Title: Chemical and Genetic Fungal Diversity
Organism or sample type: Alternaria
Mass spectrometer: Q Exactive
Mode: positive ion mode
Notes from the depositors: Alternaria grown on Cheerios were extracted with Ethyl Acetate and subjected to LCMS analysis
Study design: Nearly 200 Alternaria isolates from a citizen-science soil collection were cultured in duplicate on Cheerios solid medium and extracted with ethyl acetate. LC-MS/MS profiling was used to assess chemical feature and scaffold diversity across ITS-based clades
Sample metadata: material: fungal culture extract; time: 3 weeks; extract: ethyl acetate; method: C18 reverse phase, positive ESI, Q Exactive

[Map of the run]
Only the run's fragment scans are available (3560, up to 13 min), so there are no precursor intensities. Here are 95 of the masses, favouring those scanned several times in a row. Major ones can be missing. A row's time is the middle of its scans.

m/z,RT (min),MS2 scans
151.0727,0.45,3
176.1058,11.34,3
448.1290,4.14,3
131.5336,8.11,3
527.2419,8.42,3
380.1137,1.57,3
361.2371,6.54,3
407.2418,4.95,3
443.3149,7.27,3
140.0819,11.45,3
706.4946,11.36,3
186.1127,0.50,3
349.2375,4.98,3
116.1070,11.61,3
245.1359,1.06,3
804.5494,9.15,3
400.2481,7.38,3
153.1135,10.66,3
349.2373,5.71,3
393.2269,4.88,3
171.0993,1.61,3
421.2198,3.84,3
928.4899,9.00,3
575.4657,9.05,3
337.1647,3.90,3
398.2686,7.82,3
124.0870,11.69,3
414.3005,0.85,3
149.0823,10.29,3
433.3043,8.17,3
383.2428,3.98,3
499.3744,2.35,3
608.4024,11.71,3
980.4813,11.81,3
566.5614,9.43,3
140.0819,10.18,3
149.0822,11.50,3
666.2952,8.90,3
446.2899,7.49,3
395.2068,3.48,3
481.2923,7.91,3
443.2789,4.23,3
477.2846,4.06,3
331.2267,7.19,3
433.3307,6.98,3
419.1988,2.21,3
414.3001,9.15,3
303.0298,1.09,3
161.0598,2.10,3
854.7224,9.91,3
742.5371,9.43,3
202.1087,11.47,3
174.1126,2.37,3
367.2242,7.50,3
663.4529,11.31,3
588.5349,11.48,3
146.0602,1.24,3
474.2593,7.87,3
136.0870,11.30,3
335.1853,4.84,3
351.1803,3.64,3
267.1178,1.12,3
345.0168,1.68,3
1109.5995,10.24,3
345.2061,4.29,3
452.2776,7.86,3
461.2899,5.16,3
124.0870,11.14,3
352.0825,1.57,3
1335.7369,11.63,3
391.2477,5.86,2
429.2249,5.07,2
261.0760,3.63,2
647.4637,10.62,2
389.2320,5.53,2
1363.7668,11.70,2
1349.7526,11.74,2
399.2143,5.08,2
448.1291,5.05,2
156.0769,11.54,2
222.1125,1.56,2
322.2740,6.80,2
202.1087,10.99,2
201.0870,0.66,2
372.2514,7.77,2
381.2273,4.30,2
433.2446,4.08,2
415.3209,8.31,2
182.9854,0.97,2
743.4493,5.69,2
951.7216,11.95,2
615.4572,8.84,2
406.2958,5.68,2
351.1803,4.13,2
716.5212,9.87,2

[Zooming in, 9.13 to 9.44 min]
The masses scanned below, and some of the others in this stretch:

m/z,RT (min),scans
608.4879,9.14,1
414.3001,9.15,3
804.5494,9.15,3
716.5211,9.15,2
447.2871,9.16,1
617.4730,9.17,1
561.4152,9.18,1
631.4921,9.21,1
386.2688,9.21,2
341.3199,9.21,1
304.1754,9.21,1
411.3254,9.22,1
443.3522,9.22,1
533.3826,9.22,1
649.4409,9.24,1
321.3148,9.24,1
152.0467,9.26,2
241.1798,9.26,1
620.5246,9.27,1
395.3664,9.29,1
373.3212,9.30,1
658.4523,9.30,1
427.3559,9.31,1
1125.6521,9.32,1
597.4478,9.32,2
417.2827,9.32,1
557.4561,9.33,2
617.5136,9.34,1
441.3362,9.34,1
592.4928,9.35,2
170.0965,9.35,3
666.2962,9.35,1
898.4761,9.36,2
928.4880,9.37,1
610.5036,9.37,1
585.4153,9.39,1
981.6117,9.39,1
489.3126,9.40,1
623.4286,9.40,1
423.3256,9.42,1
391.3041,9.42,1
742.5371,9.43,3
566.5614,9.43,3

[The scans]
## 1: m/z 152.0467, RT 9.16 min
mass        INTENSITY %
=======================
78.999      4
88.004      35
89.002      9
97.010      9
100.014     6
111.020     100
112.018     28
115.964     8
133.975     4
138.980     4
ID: Best ion formula, uncertain: C6H11KNO+. Another ion of the same compound would help confirm this. (p = 0.62).
Peaks: 111.020: C4H8KO+

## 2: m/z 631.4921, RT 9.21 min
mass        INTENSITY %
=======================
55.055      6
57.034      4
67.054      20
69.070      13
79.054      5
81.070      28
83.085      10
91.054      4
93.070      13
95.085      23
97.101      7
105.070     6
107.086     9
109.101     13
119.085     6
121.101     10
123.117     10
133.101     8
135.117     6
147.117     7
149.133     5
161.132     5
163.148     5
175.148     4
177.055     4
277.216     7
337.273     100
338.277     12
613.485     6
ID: Best ion formula, uncertain: C39H67O6+.
Peaks: 55.055: C4H7+ | 57.034: C3H5O+ | 67.054: C5H7+ | 69.070: C5H9+ | 79.054: C6H7+ | 81.070: C6H9+ | 83.085: C6H11+ | 91.054: C7H7+ | 93.070: C7H9+ | 95.085: C7H11+ | 97.101: C7H13+ | 105.070: C8H9+ | 107.086: C8H11+ | 109.101: C8H13+ | 119.085: C9H11+ | 123.117: C9H15+ | 133.101: C10H13+ | 135.117: C10H15+ | 147.117: C11H15+ | 149.133: C11H17+ | 161.132: C12H17+ | 163.148: C12H19+ | 175.148: C13H19+ | 177.055: C10H9O3+ | 277.216: C18H29O2+ | 337.273: C21H37O3+ | 613.485: C39H65O5+

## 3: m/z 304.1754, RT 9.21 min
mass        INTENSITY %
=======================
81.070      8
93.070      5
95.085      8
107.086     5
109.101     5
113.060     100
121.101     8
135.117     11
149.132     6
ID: Tentatively C=C(C)C(=O)OCCOCCOCCOC(=O)C(=C)C (C14H22O6, [M+NH4]+). (p = 0.68). Likely class: Carboxylic acids and derivatives.
Structure candidates for C14H22O6 [M+NH4]+, most likely first: 68% C=C(C)C(=O)OCCOCCOCCOC(=O)C(=C)C | 32% something else
Peaks: 81.070: C6H9+ | 93.070: C7H9+ | 95.085: C7H11+ | 107.086: C8H11+ | 109.101: C8H13+ | 113.060: C6H9O2+ | 135.117: C10H15+ | 149.132: C11H17+

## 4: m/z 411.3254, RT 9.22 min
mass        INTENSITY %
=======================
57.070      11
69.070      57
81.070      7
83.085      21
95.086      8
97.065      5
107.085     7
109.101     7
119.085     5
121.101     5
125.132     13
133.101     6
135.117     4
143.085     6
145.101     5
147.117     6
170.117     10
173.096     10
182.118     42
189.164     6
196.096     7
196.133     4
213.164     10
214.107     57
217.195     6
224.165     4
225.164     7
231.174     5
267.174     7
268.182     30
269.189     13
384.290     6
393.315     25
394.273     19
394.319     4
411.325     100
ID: The ion is C28H43O2+. (p = 0.93). Likely class: Steroids and steroid derivatives. This scan alone may not settle the call.
Structure candidates for C28H44O3 [M+H-H2O]+, most likely first: 7% Ergosterol peroxide, CC(C)C(C)C=CC(C)C1CCC2C1(C)CCC1C23C=CC2(CC(O)CCC12C)OO3 | 4% CC(C)C(C)C=CC(C)C1CCC2C(=CC3OOCC4=C3CC(O)CC4)CCCC21C | 89% something else
Peaks: 57.070: C4H9+ | 69.070: C5H9+ | 81.070: C6H9+ | 83.085: C6H11+ | 95.086: C7H11+ | 97.065: C6H9O+ | 107.085: C8H11+ | 109.101: C8H13+ | 119.085: C9H11+ | 125.132: C9H17+ | 133.101: C10H13+ | 135.117: C10H15+ | 143.085: C11H11+ | 145.101: C11H13+ | 147.117: C11H15+ | 173.096: C12H13O+ | 189.164: C14H21+ | 213.164: C16H21+ | 217.195: C16H25+ | 225.164: C17H21+ | 231.174: C16H23O+ | 267.174: C19H23O+ | 268.182: C19H24O+• | 393.315: C28H41O+ | 411.325: C28H43O2+ precursor

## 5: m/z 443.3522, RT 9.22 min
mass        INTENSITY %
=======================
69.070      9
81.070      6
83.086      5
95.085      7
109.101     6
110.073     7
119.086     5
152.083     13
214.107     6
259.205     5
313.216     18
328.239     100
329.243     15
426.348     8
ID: Best ion formula, uncertain: C29H47O3+. This scan alone may not settle the call. (p = 0.79).
Peaks: 69.070: C5H9+ | 81.070: C6H9+ | 83.086: C6H11+ | 95.085: C7H11+ | 109.101: C8H13+ | 119.086: C9H11+ | 152.083: C9H12O2+• | 259.205: C18H27O+ | 313.216: C21H29O2+ | 328.239: C22H32O2+•

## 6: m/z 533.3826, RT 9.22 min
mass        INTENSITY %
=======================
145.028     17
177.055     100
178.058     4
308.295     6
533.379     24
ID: Likely formula C32H52O6 ([M+H]+, ion C32H53O6+). This scan alone may not settle the call. (p = 0.90).
Peaks: 145.028: C9H5O2+ | 177.055: C10H9O3+ | 533.379: C32H53O6+ precursor

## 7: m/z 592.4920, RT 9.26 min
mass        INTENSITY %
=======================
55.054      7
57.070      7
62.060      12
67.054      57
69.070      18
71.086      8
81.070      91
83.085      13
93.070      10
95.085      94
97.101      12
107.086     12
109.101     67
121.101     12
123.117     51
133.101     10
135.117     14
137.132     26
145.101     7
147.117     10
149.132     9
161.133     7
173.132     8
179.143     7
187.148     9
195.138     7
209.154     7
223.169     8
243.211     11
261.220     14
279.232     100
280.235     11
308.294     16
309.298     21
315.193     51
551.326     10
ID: Likely formula C36H62O5 ([M+NH4]+, ion C36H66NO5+). (p = 0.88).
Peaks: 55.054: C4H7+ | 57.070: C4H9+ | 67.054: C5H7+ | 69.070: C5H9+ | 71.086: C5H11+ | 81.070: C6H9+ | 83.085: C6H11+ | 93.070: C7H9+ | 95.085: C7H11+ | 97.101: C7H13+ | 107.086: C8H11+ | 109.101: C8H13+ | 123.117: C9H15+ | 133.101: C10H13+ | 135.117: C10H15+ | 137.132: C10H17+ | 145.101: C11H13+ | 147.117: C11H15+ | 149.132: C11H17+ | 161.133: C12H17+ | 173.132: C13H17+ | 179.143: C12H19O+ | 187.148: C14H19+ | 195.138: C12H19O2+ | 209.154: C13H21O2+ | 223.169: C14H23O2+ | 243.211: C18H27+ | 279.232: C18H31O2+ | 308.294: C20H38NO+

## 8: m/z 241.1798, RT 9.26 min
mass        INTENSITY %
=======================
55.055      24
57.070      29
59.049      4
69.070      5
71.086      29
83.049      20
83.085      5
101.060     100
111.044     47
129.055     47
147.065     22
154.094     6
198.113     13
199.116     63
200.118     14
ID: Tentatively Mono(2-ethylhexyl) adipate, CCCCC(CC)COC(=O)CCCCC(=O)O or a related isomer (C14H26O4, [M+H-H2O]+). (p = 0.51).
Peaks: 55.055: C4H7+ | 57.070: C4H9+ | 59.049: C3H7O+ | 69.070: C5H9+ | 71.086: C5H11+ | 83.049: C5H7O+ | 83.085: C6H11+ | 101.060: C5H9O2+ | 111.044: C6H7O2+ | 129.055: C6H9O3+

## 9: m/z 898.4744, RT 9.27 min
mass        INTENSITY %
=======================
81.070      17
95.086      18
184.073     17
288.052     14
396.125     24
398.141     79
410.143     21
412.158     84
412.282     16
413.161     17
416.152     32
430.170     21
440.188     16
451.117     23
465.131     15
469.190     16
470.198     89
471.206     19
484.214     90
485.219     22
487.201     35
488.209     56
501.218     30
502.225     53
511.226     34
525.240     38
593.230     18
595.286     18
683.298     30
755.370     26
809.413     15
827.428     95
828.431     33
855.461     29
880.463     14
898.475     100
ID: Neutral losses: H2O to 880.463. Small ions: 95.086 C7H11+, 81.070 C6H9+.

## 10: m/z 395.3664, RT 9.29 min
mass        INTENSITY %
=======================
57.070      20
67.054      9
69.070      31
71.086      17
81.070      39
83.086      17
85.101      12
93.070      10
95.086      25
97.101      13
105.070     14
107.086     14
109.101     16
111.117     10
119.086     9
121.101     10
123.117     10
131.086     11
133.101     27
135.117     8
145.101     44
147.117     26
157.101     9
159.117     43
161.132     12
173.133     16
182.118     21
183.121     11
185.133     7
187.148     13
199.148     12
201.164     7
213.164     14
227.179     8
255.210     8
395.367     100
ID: Likely formula C29H50O2 ([M+H-2H2O]+, ion C29H47+). (p = 0.86). Likely class: Steroids and steroid derivatives.
Peaks: 57.070: C4H9+ | 67.054: C5H7+ | 69.070: C5H9+ | 71.086: C5H11+ | 81.070: C6H9+ | 83.086: C6H11+ | 85.101: C6H13+ | 93.070: C7H9+ | 95.086: C7H11+ | 97.101: C7H13+ | 105.070: C8H9+ | 107.086: C8H11+ | 109.101: C8H13+ | 111.117: C8H15+ | 119.086: C9H11+ | 123.117: C9H15+ | 131.086: C10H11+ | 133.101: C10H13+ | 135.117: C10H15+ | 145.101: C11H13+ | 147.117: C11H15+ | 157.101: C12H13+ | 159.117: C12H15+ | 161.132: C12H17+ | 173.133: C13H17+ | 185.133: C14H17+ | 187.148: C14H19+ | 199.148: C15H19+ | 201.164: C15H21+ | 213.164: C16H21+ | 227.179: C17H23+ | 255.210: C19H27+ | 395.367: C29H47+ precursor

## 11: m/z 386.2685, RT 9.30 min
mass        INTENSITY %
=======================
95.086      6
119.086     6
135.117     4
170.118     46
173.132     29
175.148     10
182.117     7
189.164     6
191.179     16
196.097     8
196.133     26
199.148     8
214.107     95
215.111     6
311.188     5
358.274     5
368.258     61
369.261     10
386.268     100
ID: Likely formula C24H35NO3 ([M+H]+, ion C24H36NO3+). (p = 0.92).
Peaks: 95.086: C7H11+ | 119.086: C9H11+ | 135.117: C10H15+ | 170.118: C9H16NO2+ | 173.132: C13H17+ | 175.148: C13H19+ | 182.117: C10H16NO2+ | 189.164: C14H21+ | 191.179: C14H23+ | 196.097: C10H14NO3+ | 196.133: C11H18NO2+ | 199.148: C15H19+ | 358.274: C23H36NO2+ | 368.258: C24H34NO2+ | 386.268: C24H36NO3+ precursor

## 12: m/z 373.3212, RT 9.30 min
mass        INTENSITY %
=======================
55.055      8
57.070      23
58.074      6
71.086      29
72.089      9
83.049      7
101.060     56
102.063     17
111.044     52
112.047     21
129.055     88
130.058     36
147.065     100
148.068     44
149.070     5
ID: Small ions: 147.065 C6H11O4+, 129.055 C6H9O3+, 111.044 C6H7O2+, 101.060 C5H9O2+, 83.049 C5H7O+, 71.086 C5H11+, 57.070 C4H9+, 55.055 C4H7+.

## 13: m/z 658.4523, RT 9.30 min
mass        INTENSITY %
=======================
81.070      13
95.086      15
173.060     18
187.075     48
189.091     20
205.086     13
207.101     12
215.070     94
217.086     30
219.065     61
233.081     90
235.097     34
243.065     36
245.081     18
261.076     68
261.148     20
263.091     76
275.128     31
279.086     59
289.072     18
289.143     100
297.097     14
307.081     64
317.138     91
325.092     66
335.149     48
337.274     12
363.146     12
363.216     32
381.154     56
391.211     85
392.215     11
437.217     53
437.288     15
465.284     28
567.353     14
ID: Small ions: 95.086 C7H11+, 81.070 C6H9+.

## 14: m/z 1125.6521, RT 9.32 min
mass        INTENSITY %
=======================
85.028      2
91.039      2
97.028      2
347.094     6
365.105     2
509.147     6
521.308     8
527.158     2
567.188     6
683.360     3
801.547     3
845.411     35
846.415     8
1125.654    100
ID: Small ions: 97.028 C5H5O2+, 91.039 C3H7O3+, 85.028 C4H5O2+.

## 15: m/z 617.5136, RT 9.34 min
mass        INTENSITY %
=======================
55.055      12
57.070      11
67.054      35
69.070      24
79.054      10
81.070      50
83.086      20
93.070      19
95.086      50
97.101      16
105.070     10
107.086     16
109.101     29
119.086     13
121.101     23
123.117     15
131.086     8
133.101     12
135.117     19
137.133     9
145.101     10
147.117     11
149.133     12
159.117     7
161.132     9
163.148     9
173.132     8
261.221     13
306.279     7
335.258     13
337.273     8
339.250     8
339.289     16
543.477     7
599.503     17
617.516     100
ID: Best ion formula, uncertain: C39H69O5+. (p = 0.70).
Peaks: 55.055: C4H7+ | 57.070: C4H9+ | 67.054: C5H7+ | 69.070: C5H9+ | 79.054: C6H7+ | 81.070: C6H9+ | 83.086: C6H11+ | 93.070: C7H9+ | 95.086: C7H11+ | 97.101: C7H13+ | 105.070: C8H9+ | 107.086: C8H11+ | 109.101: C8H13+ | 119.086: C9H11+ | 123.117: C9H15+ | 131.086: C10H11+ | 133.101: C10H13+ | 135.117: C10H15+ | 137.133: C10H17+ | 145.101: C11H13+ | 147.117: C11H15+ | 149.133: C11H17+ | 159.117: C12H15+ | 161.132: C12H17+ | 163.148: C12H19+ | 173.132: C13H17+ | 261.221: C18H29O+ | 335.258: C21H35O3+ | 337.273: C21H37O3+ | 339.289: C21H39O3+ | 543.477: C36H63O3+ | 599.503: C39H67O4+ | 617.516: C39H69O5+ precursor

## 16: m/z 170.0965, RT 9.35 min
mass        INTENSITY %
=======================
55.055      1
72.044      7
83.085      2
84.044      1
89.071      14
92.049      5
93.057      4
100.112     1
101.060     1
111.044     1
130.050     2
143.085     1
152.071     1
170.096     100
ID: The ion is C12H12N+.

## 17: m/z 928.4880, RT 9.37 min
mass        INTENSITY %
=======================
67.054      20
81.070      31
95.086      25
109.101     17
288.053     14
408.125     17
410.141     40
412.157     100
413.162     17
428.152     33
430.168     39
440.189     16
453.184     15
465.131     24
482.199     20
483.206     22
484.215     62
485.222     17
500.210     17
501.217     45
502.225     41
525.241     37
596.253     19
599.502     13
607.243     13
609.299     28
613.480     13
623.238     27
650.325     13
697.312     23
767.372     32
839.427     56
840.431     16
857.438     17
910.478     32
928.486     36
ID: Neutral losses: H2O to 910.478. Small ions: 109.101 C8H13+, 95.086 C7H11+, 81.070 C6H9+, 67.054 C5H7+.

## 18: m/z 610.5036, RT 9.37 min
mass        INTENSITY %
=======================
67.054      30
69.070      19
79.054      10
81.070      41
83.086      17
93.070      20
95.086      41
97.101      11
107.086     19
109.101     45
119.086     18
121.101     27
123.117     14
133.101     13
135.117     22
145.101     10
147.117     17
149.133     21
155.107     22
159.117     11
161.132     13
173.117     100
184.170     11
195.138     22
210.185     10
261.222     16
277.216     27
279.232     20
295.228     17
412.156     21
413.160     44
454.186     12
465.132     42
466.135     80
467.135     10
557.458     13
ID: Likely formula C36H64O6 ([M+NH4]+, ion C36H68NO6+). This scan alone may not settle the call. (p = 0.91).
Peaks: 67.054: C5H7+ | 69.070: C5H9+ | 79.054: C6H7+ | 81.070: C6H9+ | 83.086: C6H11+ | 93.070: C7H9+ | 95.086: C7H11+ | 97.101: C7H13+ | 107.086: C8H11+ | 109.101: C8H13+ | 119.086: C9H11+ | 123.117: C9H15+ | 133.101: C10H13+ | 135.117: C10H15+ | 145.101: C11H13+ | 147.117: C11H15+ | 149.133: C11H17+ | 155.107: C9H15O2+ | 159.117: C12H15+ | 161.132: C12H17+ | 173.117: C9H17O3+ | 184.170: C11H22NO+ | 195.138: C12H19O2+ | 210.185: C13H24NO+ | 261.222: C18H29O+ | 277.216: C18H29O2+ | 279.232: C18H31O2+ | 295.228: C18H31O3+ | 557.458: C36H61O4+

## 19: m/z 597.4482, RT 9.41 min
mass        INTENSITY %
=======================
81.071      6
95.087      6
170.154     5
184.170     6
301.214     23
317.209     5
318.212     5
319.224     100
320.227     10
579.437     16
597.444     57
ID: Appears at about the same time as scan 7, and the two masses fit one molecule, C36H62O5, as [M+NH4]+ there and [M+Na]+ here. Without that clue: Neutral losses: H2O to 579.437. Small ions: 170.154 C10H20NO+.

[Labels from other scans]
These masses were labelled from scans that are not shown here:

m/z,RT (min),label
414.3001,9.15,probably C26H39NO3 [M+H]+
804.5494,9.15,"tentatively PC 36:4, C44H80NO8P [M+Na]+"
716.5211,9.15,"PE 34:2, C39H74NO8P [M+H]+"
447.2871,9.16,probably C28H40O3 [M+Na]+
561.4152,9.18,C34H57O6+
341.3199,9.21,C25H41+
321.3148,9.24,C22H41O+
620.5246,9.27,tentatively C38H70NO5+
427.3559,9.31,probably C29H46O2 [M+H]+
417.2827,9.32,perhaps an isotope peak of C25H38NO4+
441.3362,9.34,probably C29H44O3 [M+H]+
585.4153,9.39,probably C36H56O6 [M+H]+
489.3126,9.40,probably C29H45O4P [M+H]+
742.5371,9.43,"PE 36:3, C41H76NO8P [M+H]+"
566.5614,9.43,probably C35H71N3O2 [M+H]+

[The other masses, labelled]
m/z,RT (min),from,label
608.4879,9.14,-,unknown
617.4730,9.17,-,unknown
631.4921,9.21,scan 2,tentatively C39H67O6+
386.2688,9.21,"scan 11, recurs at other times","probably C24H35NO3 [M+H]+ (perhaps background, or a peak's tail)"
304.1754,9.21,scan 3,"tentatively C=C(C)C(=O)OCCOCCOCCOC(=O)C(=C)C, C14H22O6 [M+NH4]+, usually a lab contaminant"
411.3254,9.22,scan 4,probably C28H43O2+
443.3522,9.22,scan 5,tentatively C29H47O3+
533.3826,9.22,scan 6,probably C32H52O6 [M+H]+
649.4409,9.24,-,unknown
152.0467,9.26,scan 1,tentatively C6H11KNO+
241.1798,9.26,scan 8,"tentatively Mono(2-ethylhexyl) adipate or an isomer, C14H26O4 [M+H-H2O]+, usually a lab contaminant"
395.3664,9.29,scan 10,probably C29H50O2 [M+H-2H2O]+
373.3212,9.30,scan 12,unknown
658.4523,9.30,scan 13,unknown
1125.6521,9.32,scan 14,unknown
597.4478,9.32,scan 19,unknown
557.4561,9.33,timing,probably [M+H-2H2O]+ of the molecule that gives 610.5036 (C36H64O6)
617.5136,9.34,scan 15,tentatively C39H69O5+
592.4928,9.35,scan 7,probably C36H62O5 [M+NH4]+
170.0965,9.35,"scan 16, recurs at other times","probably C12H12N+ (perhaps background, or a peak's tail)"
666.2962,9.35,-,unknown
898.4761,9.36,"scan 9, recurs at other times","unknown (perhaps background, or a peak's tail)"
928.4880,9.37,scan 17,unknown
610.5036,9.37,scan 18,probably C36H64O6 [M+NH4]+
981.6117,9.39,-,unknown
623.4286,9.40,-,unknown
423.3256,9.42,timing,probably [M+H-H2O]+ of the molecule that gives 441.3362 (C29H44O3)
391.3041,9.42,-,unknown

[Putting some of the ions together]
- At 9.34 min, 2 masses probably come from one molecule, C29H44O3: 441.3362 [M+H]+ and 423.3256 [M+H-H2O]+.
- At 9.37 min, 2 masses probably come from one molecule, C36H64O6: 610.5036 [M+NH4]+ and 557.4561 [M+H-2H2O]+.